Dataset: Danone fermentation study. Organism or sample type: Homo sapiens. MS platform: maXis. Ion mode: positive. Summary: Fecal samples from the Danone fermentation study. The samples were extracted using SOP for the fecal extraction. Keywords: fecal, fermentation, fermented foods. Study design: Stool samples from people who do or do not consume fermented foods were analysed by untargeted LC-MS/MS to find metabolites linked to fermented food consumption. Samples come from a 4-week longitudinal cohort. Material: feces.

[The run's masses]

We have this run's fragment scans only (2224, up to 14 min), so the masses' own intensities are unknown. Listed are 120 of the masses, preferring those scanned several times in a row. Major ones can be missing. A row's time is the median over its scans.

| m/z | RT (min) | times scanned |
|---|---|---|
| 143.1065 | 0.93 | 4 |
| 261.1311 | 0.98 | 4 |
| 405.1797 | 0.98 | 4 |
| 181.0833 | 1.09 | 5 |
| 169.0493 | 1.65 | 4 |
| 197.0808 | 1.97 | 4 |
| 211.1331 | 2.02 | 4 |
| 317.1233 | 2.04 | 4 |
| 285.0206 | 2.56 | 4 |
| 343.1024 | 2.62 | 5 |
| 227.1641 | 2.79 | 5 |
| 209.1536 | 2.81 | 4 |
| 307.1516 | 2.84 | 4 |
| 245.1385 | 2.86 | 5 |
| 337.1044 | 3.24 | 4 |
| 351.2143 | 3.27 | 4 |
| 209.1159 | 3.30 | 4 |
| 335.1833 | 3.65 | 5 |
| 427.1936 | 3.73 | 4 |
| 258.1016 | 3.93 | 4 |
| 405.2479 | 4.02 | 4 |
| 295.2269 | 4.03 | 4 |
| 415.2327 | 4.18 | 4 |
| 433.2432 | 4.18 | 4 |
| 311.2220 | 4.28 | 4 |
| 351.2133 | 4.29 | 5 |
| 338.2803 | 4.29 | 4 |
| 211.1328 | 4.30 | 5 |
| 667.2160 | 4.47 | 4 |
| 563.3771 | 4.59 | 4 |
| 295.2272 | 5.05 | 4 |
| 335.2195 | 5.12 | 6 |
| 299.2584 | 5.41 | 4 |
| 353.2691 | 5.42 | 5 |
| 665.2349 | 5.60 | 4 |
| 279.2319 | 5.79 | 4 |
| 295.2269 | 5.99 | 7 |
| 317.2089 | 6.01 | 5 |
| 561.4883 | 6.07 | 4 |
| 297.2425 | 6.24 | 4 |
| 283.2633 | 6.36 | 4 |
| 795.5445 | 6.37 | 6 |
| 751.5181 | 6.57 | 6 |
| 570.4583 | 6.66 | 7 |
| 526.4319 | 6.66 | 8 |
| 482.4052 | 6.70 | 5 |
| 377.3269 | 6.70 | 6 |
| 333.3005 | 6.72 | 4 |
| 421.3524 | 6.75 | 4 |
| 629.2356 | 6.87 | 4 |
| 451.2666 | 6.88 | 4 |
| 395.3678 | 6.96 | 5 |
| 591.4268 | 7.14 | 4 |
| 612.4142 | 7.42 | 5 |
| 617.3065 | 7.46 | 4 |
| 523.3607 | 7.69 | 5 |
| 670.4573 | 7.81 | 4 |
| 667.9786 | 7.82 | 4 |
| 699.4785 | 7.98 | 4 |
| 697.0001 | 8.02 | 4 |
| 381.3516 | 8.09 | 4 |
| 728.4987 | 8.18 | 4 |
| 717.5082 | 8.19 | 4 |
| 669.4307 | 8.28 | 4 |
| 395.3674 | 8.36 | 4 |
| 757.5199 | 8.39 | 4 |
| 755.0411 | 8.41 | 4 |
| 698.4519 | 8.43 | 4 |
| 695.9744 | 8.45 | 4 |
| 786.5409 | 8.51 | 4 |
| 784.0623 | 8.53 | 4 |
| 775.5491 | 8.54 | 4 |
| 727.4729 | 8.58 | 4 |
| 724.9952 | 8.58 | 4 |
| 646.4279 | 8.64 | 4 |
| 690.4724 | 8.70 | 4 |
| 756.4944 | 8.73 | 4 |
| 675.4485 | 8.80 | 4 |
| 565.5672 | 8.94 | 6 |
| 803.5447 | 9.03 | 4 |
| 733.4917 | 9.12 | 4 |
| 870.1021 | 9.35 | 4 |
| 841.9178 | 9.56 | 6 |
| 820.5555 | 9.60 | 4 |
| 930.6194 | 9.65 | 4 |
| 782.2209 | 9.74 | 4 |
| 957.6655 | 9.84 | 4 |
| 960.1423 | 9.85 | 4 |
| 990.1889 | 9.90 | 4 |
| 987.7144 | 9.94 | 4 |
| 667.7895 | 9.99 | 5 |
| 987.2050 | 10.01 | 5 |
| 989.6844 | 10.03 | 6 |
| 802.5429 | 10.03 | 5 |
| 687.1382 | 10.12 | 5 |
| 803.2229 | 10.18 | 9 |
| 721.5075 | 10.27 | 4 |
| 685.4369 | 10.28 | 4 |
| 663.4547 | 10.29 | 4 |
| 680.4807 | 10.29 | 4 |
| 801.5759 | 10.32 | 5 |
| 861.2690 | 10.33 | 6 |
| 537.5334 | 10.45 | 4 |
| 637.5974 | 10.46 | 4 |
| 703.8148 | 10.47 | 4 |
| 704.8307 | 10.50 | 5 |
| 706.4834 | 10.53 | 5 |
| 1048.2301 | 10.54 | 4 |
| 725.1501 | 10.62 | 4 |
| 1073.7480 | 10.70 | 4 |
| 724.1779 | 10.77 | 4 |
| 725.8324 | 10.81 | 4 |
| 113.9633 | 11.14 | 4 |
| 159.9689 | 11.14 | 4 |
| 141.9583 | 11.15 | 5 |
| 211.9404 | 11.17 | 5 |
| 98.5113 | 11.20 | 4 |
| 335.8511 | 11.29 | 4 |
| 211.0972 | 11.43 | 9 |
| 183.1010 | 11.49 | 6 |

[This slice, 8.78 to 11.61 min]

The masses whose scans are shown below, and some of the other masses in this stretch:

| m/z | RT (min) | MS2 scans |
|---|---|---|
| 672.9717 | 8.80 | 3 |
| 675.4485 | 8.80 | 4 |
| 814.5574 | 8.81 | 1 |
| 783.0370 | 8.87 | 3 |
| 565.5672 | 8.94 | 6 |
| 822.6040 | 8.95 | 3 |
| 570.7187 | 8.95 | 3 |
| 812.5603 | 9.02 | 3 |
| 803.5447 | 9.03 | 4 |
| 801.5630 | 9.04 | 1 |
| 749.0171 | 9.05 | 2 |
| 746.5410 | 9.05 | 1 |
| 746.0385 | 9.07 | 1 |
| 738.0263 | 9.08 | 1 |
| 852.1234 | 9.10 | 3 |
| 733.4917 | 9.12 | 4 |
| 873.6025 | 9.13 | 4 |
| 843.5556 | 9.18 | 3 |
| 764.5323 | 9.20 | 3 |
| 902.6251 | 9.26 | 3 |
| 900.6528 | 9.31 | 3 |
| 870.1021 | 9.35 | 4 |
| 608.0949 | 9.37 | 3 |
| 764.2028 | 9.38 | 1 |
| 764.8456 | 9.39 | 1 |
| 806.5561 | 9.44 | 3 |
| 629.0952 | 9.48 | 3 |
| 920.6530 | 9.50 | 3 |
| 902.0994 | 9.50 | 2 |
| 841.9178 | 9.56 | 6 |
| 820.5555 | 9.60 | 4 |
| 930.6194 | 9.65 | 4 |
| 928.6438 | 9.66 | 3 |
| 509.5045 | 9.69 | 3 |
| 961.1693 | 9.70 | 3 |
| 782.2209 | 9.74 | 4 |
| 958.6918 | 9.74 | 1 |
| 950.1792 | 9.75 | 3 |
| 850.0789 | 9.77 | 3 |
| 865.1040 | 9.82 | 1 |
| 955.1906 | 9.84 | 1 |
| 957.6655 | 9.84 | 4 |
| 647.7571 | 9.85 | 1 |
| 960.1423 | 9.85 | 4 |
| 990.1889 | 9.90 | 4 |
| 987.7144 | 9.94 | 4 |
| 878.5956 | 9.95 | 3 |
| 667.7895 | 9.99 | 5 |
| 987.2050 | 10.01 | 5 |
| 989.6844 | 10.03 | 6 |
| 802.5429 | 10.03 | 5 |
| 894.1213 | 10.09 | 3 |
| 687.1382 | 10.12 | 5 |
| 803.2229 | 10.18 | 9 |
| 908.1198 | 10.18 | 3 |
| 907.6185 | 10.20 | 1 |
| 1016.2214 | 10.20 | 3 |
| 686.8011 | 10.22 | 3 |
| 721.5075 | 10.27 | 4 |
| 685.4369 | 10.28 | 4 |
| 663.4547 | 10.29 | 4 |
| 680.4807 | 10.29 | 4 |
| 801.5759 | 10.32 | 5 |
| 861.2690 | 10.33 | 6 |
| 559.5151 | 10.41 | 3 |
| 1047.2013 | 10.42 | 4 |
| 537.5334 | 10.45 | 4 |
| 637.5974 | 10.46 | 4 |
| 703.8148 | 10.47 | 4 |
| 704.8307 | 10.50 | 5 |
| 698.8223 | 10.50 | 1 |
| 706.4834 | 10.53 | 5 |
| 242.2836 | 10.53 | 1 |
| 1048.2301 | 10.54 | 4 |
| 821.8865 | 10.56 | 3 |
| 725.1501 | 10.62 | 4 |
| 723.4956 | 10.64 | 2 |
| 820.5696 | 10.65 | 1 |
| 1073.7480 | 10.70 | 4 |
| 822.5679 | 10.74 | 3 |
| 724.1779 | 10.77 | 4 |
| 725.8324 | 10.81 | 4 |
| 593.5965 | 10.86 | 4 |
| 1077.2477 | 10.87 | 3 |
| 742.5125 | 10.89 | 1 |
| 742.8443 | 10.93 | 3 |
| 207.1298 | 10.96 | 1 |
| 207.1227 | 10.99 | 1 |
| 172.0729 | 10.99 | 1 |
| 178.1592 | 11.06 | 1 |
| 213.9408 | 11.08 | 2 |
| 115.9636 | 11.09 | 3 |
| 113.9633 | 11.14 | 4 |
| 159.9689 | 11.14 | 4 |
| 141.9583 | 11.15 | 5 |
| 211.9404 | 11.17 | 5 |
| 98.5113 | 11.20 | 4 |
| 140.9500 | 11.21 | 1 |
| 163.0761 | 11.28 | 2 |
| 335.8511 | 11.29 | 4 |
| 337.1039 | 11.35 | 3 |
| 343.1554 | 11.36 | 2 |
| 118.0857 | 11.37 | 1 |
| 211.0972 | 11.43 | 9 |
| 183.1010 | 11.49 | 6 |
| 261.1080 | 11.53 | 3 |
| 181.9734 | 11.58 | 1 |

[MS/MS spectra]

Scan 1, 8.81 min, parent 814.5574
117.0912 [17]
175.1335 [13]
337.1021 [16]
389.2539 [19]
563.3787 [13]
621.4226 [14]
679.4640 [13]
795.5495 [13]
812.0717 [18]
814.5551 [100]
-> A weak lead: PS 36:0, C42H82NO10P, [M+Na]+. A better scan would help confirm this. Estimated probability 0.54.
Annotated peaks:
  814.5551 = C42H82NNaO10P+ (precursor)
  621.4226 = C34H63NaO6P+
  389.2539 = C20H37O7+
  117.0912 = C6H13O2+

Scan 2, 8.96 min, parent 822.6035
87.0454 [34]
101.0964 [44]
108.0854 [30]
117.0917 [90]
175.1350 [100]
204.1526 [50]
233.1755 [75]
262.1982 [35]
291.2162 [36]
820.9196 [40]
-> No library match. No confident formula. By mass alone: 101.0964 C6H13O+.

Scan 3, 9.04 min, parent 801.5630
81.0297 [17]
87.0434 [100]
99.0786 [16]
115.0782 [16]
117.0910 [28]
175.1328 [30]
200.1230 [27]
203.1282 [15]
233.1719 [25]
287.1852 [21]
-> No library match. No confident formula. By mass alone: 117.0910 C6H13O2+, 87.0434 C4H7O2+.

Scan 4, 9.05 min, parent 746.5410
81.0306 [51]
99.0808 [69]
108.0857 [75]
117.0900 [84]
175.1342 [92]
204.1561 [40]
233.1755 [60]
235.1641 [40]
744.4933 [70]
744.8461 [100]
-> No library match. No confident formula. By mass alone: 99.0808 C6H11O+.

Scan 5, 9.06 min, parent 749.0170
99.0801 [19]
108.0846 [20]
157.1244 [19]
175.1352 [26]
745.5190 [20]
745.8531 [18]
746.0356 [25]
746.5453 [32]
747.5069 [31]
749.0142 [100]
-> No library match. No confident formula.

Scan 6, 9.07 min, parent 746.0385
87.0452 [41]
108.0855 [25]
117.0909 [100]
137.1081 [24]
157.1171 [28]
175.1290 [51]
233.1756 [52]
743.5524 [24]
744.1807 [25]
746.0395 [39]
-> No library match. No confident formula. By mass alone: 117.0909 C6H13O2+.

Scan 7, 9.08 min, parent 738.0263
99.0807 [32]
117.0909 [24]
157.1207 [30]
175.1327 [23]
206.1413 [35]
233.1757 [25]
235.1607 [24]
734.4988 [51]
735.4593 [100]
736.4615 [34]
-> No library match. No confident formula. By mass alone: 117.0909 C6H13O2+, 99.0807 C6H11O+.

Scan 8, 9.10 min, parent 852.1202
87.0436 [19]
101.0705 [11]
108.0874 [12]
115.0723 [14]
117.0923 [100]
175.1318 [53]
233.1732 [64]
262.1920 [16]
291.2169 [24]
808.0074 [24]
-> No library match. No confident formula. By mass alone: 101.0705 C4H9N2O+, 87.0436 C4H7O2+.

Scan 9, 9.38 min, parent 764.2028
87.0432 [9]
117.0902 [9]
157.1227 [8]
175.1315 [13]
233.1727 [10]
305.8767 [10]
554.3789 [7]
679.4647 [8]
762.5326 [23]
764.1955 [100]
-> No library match. No confident formula. By mass alone: 87.0432 C4H7O2+.

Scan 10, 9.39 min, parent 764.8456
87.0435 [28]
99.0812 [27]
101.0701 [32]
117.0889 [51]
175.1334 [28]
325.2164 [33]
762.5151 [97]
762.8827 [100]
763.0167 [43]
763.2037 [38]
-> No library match. No confident formula. By mass alone: 101.0701 C4H9N2O+, 87.0435 C4H7O2+.

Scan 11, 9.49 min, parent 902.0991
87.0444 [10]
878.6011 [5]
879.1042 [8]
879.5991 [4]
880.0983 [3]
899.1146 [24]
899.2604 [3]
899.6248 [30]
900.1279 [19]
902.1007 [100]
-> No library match. No confident formula. By mass alone: 87.0444 C4H7O2+.

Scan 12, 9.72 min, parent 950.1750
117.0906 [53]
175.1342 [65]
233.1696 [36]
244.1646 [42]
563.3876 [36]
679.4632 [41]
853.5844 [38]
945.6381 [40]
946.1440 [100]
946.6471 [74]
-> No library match. No confident formula.

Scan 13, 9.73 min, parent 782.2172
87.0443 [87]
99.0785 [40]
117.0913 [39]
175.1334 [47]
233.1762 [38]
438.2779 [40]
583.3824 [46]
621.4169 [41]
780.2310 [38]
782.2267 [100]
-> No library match. No confident formula. By mass alone: 117.0913 C6H13O2+, 87.0443 C4H7O2+.

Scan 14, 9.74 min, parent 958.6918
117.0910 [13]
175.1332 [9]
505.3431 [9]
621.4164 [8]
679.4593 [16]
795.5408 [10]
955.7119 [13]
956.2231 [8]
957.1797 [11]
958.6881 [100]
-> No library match. No confident formula. By mass alone: 117.0910 C6H13O2+.

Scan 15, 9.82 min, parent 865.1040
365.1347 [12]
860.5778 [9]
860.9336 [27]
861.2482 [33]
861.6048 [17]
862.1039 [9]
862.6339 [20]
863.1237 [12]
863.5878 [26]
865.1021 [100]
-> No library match. No confident formula.

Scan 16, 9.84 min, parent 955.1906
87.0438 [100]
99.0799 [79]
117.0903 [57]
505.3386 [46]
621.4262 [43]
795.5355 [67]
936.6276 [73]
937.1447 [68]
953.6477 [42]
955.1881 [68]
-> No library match. No confident formula. By mass alone: 87.0438 C4H7O2+.

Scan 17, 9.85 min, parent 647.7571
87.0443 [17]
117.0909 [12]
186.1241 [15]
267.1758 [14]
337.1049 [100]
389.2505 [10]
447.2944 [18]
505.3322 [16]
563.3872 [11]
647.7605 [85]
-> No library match. No confident formula. By mass alone: 117.0909 C6H13O2+, 87.0443 C4H7O2+.

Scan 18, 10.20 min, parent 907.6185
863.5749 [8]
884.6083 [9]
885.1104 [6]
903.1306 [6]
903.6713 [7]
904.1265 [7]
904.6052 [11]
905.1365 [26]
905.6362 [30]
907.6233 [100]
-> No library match. No confident formula.

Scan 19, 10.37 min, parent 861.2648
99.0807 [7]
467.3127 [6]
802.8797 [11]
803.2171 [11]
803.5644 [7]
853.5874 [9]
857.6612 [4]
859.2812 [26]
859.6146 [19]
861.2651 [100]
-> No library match. No confident formula. By mass alone: 99.0807 C6H11O+.

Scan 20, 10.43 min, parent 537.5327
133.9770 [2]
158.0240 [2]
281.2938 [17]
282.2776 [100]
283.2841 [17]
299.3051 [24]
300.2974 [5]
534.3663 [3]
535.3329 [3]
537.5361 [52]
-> [M+H]+ of C34H68N2O2; a weak lead is N-[2-(hexadecanoylamino)ethyl]hexadecanamide, CCCCCCCCCCCCCCCC(=O)NCCNC(=O)CCCCCCCCCCCCCCC or something close to it. A better scan would help confirm this. Estimated probability 0.69.
Annotated peaks:
  537.5361 = C34H69N2O2+ (precursor)
  299.3051 = C18H39N2O+
  282.2776 = C18H36NO+
  281.2938 = C18H37N2+

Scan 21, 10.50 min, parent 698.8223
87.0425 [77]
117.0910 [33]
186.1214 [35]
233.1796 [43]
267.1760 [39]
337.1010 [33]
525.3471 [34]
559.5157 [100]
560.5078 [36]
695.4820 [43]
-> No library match. No confident formula. By mass alone: 117.0910 C6H13O2+.

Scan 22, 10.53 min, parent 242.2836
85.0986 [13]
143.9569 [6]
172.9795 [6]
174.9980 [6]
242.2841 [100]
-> The ion is C16H36N+.

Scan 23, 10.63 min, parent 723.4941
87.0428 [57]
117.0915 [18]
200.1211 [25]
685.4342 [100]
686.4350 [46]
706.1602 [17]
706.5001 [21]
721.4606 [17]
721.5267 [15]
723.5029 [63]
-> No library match. No confident formula. By mass alone: 117.0915 C6H13O2+.

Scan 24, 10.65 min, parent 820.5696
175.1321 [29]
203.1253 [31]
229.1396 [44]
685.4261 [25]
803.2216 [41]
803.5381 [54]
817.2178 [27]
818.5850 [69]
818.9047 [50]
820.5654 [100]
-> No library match. No confident formula. Mass differences fit NH3 to 803.5381.

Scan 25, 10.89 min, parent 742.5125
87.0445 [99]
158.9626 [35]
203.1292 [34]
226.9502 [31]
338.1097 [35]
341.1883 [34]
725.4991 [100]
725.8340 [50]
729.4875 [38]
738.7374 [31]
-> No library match. No confident formula. By mass alone: 87.0445 C4H7O2+.

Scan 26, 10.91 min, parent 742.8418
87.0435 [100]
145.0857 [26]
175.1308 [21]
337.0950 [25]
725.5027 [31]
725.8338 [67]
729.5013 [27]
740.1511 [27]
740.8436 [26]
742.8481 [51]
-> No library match. No confident formula. By mass alone: 145.0857 C7H13O3+, 87.0435 C4H7O2+.

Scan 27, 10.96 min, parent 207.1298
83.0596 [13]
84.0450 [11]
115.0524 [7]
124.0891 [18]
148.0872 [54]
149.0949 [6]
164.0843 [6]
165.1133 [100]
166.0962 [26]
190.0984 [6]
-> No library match. No confident formula.

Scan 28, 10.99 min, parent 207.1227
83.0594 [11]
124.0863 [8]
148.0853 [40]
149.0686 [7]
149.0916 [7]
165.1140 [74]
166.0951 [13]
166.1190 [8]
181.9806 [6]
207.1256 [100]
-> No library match. No confident formula. By mass alone: 149.0916 C5H13N2O3+, 124.0863 C6H10N3+, 83.0594 C4H7N2+.

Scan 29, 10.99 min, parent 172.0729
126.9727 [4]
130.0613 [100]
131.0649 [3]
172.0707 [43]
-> Ion formula probably C9H11NNaO+. A better scan would help confirm this. Estimated probability 0.77.
Annotated peaks:
  172.0707 = C9H11NNaO+ (precursor)
  130.0613 = C7H9NNa+

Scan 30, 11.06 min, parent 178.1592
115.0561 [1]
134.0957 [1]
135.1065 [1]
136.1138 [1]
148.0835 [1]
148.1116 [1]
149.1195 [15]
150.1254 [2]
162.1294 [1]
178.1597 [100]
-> Ion C12H20N+, likely [M+H]+ of C12H19N; structure open. A better scan would help confirm this. Estimated probability 0.91.
Annotated peaks:
  178.1597 = C12H20N+ (precursor)
  149.1195 = C10H15N+•
  148.1116 = C10H14N+
  134.0957 = C9H12N+

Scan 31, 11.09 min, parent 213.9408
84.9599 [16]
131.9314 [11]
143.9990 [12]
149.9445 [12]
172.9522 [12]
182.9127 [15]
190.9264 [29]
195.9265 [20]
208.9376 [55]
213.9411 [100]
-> Likely inorganic or metal-containing ion. Estimated probability 0.65.

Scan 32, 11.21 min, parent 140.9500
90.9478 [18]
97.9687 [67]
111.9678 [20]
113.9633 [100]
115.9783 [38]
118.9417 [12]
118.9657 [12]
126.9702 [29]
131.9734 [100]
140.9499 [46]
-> Likely inorganic or metal-containing ion. Estimated probability 0.80.

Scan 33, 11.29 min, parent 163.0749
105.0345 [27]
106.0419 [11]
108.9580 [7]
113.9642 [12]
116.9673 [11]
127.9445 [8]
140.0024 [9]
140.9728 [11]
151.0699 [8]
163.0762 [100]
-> The ion is C10H11O2+. A better scan would help confirm this.

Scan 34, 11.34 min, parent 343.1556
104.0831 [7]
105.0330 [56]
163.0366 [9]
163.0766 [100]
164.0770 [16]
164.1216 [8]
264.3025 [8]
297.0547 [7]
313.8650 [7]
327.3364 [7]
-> Ion formula probably C20H23O5+.

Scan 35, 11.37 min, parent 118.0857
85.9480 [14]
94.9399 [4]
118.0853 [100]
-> The ion is C5H12NO2+. A better scan would help confirm this.

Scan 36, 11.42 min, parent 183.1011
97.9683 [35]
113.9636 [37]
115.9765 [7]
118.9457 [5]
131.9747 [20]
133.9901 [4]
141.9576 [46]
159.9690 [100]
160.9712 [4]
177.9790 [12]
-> Likely inorganic or metal-containing ion. Estimated probability 0.80.

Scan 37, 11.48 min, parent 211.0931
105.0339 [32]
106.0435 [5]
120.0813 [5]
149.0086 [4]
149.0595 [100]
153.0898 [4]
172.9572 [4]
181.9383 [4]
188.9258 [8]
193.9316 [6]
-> Ion formula probably C9H16NaO4+. A better scan would help confirm this.

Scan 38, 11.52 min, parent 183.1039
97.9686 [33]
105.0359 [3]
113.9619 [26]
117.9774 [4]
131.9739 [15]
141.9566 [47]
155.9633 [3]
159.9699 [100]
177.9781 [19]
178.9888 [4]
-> Likely inorganic or metal-containing ion. Estimated probability 0.80.

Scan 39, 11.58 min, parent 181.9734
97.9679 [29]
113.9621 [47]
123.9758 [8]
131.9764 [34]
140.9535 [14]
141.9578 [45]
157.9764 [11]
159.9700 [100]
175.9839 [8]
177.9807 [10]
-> Likely inorganic or metal-containing ion. Estimated probability 0.65.

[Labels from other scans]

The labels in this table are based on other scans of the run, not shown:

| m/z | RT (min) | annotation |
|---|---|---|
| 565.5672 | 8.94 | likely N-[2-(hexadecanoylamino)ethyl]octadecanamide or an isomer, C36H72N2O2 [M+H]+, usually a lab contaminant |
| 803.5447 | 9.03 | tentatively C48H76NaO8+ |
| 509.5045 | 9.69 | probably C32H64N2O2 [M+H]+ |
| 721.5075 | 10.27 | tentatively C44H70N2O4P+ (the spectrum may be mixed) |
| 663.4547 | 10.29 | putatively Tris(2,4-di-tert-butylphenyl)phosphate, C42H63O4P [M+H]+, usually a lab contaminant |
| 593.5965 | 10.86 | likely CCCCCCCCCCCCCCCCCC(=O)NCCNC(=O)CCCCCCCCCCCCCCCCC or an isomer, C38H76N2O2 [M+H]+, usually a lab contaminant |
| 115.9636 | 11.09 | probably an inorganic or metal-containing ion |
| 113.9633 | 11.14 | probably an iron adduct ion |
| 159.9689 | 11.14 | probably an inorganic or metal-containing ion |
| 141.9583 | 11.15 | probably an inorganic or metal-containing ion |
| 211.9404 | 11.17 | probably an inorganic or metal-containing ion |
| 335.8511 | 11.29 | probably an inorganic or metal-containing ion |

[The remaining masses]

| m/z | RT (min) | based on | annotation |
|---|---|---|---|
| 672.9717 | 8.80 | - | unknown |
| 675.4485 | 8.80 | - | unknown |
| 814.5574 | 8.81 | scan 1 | tentatively PS 36:0, C42H82NO10P [M+Na]+ |
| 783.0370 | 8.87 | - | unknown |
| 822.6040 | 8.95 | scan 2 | unknown |
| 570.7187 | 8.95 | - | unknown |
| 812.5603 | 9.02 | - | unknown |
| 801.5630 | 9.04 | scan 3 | unknown |
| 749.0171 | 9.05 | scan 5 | unknown |
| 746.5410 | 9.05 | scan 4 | unknown |
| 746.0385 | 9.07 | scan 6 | unknown |
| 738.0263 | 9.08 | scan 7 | unknown |
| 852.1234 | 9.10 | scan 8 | unknown |
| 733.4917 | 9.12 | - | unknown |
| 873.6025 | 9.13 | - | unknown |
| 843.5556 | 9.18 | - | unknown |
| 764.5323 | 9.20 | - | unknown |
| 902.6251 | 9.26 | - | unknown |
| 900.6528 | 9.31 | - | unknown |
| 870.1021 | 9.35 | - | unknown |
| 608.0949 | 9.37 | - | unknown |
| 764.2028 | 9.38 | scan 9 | unknown |
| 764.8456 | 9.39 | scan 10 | unknown |
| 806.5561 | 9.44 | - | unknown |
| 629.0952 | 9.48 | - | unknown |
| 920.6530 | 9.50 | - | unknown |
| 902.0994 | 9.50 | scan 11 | unknown |
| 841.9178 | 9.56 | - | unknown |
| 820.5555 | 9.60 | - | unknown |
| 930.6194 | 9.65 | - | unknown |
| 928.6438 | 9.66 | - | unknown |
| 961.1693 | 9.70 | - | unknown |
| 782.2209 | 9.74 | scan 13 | unknown |
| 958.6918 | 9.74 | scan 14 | unknown |
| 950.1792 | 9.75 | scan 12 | unknown |
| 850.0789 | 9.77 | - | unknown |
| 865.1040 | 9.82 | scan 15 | unknown |
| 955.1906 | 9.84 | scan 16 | unknown |
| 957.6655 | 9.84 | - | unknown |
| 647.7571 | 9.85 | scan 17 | unknown |
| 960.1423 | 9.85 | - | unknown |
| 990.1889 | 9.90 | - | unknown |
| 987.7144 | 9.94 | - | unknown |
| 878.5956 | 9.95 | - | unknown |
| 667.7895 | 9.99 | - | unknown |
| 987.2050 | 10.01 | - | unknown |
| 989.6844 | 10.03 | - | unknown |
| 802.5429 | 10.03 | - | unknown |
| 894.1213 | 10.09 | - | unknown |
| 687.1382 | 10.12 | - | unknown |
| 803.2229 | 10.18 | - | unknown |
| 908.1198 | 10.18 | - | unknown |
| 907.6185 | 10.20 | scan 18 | unknown |
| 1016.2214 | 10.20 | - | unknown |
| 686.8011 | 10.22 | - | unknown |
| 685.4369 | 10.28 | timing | probably [M+Na]+ of the molecule that gives 663.4547 (putatively Tris(2,4-di-tert-butylphenyl)phosphate), usually a lab contaminant |
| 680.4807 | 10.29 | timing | probably [M+NH4]+ of the molecule that gives 663.4547 (putatively Tris(2,4-di-tert-butylphenyl)phosphate), usually a lab contaminant |
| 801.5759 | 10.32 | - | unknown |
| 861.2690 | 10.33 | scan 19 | unknown |
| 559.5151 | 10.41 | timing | probably [M+Na]+ of the molecule that gives 537.5334 (tentatively N-[2-(hexadecanoylamino)ethyl]hexadecanamide or an isomer), usually a lab contaminant |
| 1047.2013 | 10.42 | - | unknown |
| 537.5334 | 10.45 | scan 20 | tentatively N-[2-(hexadecanoylamino)ethyl]hexadecanamide or an isomer, C34H68N2O2 [M+H]+, usually a lab contaminant |
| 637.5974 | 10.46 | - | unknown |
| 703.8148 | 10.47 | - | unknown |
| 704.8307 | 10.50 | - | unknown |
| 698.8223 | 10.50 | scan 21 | unknown |
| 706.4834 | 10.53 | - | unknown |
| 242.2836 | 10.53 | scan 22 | probably C16H36N+ |
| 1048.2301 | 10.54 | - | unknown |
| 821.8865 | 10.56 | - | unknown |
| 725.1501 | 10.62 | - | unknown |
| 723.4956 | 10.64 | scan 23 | unknown |
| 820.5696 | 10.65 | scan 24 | unknown |
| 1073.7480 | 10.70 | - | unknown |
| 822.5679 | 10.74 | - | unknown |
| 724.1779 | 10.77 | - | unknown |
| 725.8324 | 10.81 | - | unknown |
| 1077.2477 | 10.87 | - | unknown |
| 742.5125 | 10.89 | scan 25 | unknown |
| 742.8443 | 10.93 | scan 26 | unknown |
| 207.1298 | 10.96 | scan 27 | unknown |
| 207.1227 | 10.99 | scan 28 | unknown |
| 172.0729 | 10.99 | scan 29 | tentatively C9H11NNaO+ |
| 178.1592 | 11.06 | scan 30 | probably C12H19N [M+H]+ |
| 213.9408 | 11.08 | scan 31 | probably an inorganic or metal-containing ion |
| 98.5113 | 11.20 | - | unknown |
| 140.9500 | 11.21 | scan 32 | probably an inorganic or metal-containing ion |
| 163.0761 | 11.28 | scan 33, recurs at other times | probably C10H11O2+ (perhaps background, or a peak's tail) |
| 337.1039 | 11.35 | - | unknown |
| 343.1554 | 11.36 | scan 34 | tentatively C20H23O5+ |
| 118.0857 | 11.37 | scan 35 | probably C5H12NO2+ |
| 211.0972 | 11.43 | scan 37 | tentatively C9H16NaO4+ |
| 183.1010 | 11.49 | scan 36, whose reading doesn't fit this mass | unknown |
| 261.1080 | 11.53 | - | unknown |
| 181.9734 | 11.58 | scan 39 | probably an inorganic or metal-containing ion |

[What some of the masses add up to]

- At 10.29 min, 3 masses probably come from one molecule, putatively Tris(2,4-di-tert-butylphenyl)phosphate (C42H63O4P), usually a lab contaminant: 663.4547 [M+H]+, 685.4369 [M+Na]+ and 680.4807 [M+NH4]+.
- At 10.45 min, 2 masses probably come from one molecule, tentatively N-[2-(hexadecanoylamino)ethyl]hexadecanamide or an isomer (C34H68N2O2), usually a lab contaminant: 537.5334 [M+H]+ and 559.5151 [M+Na]+.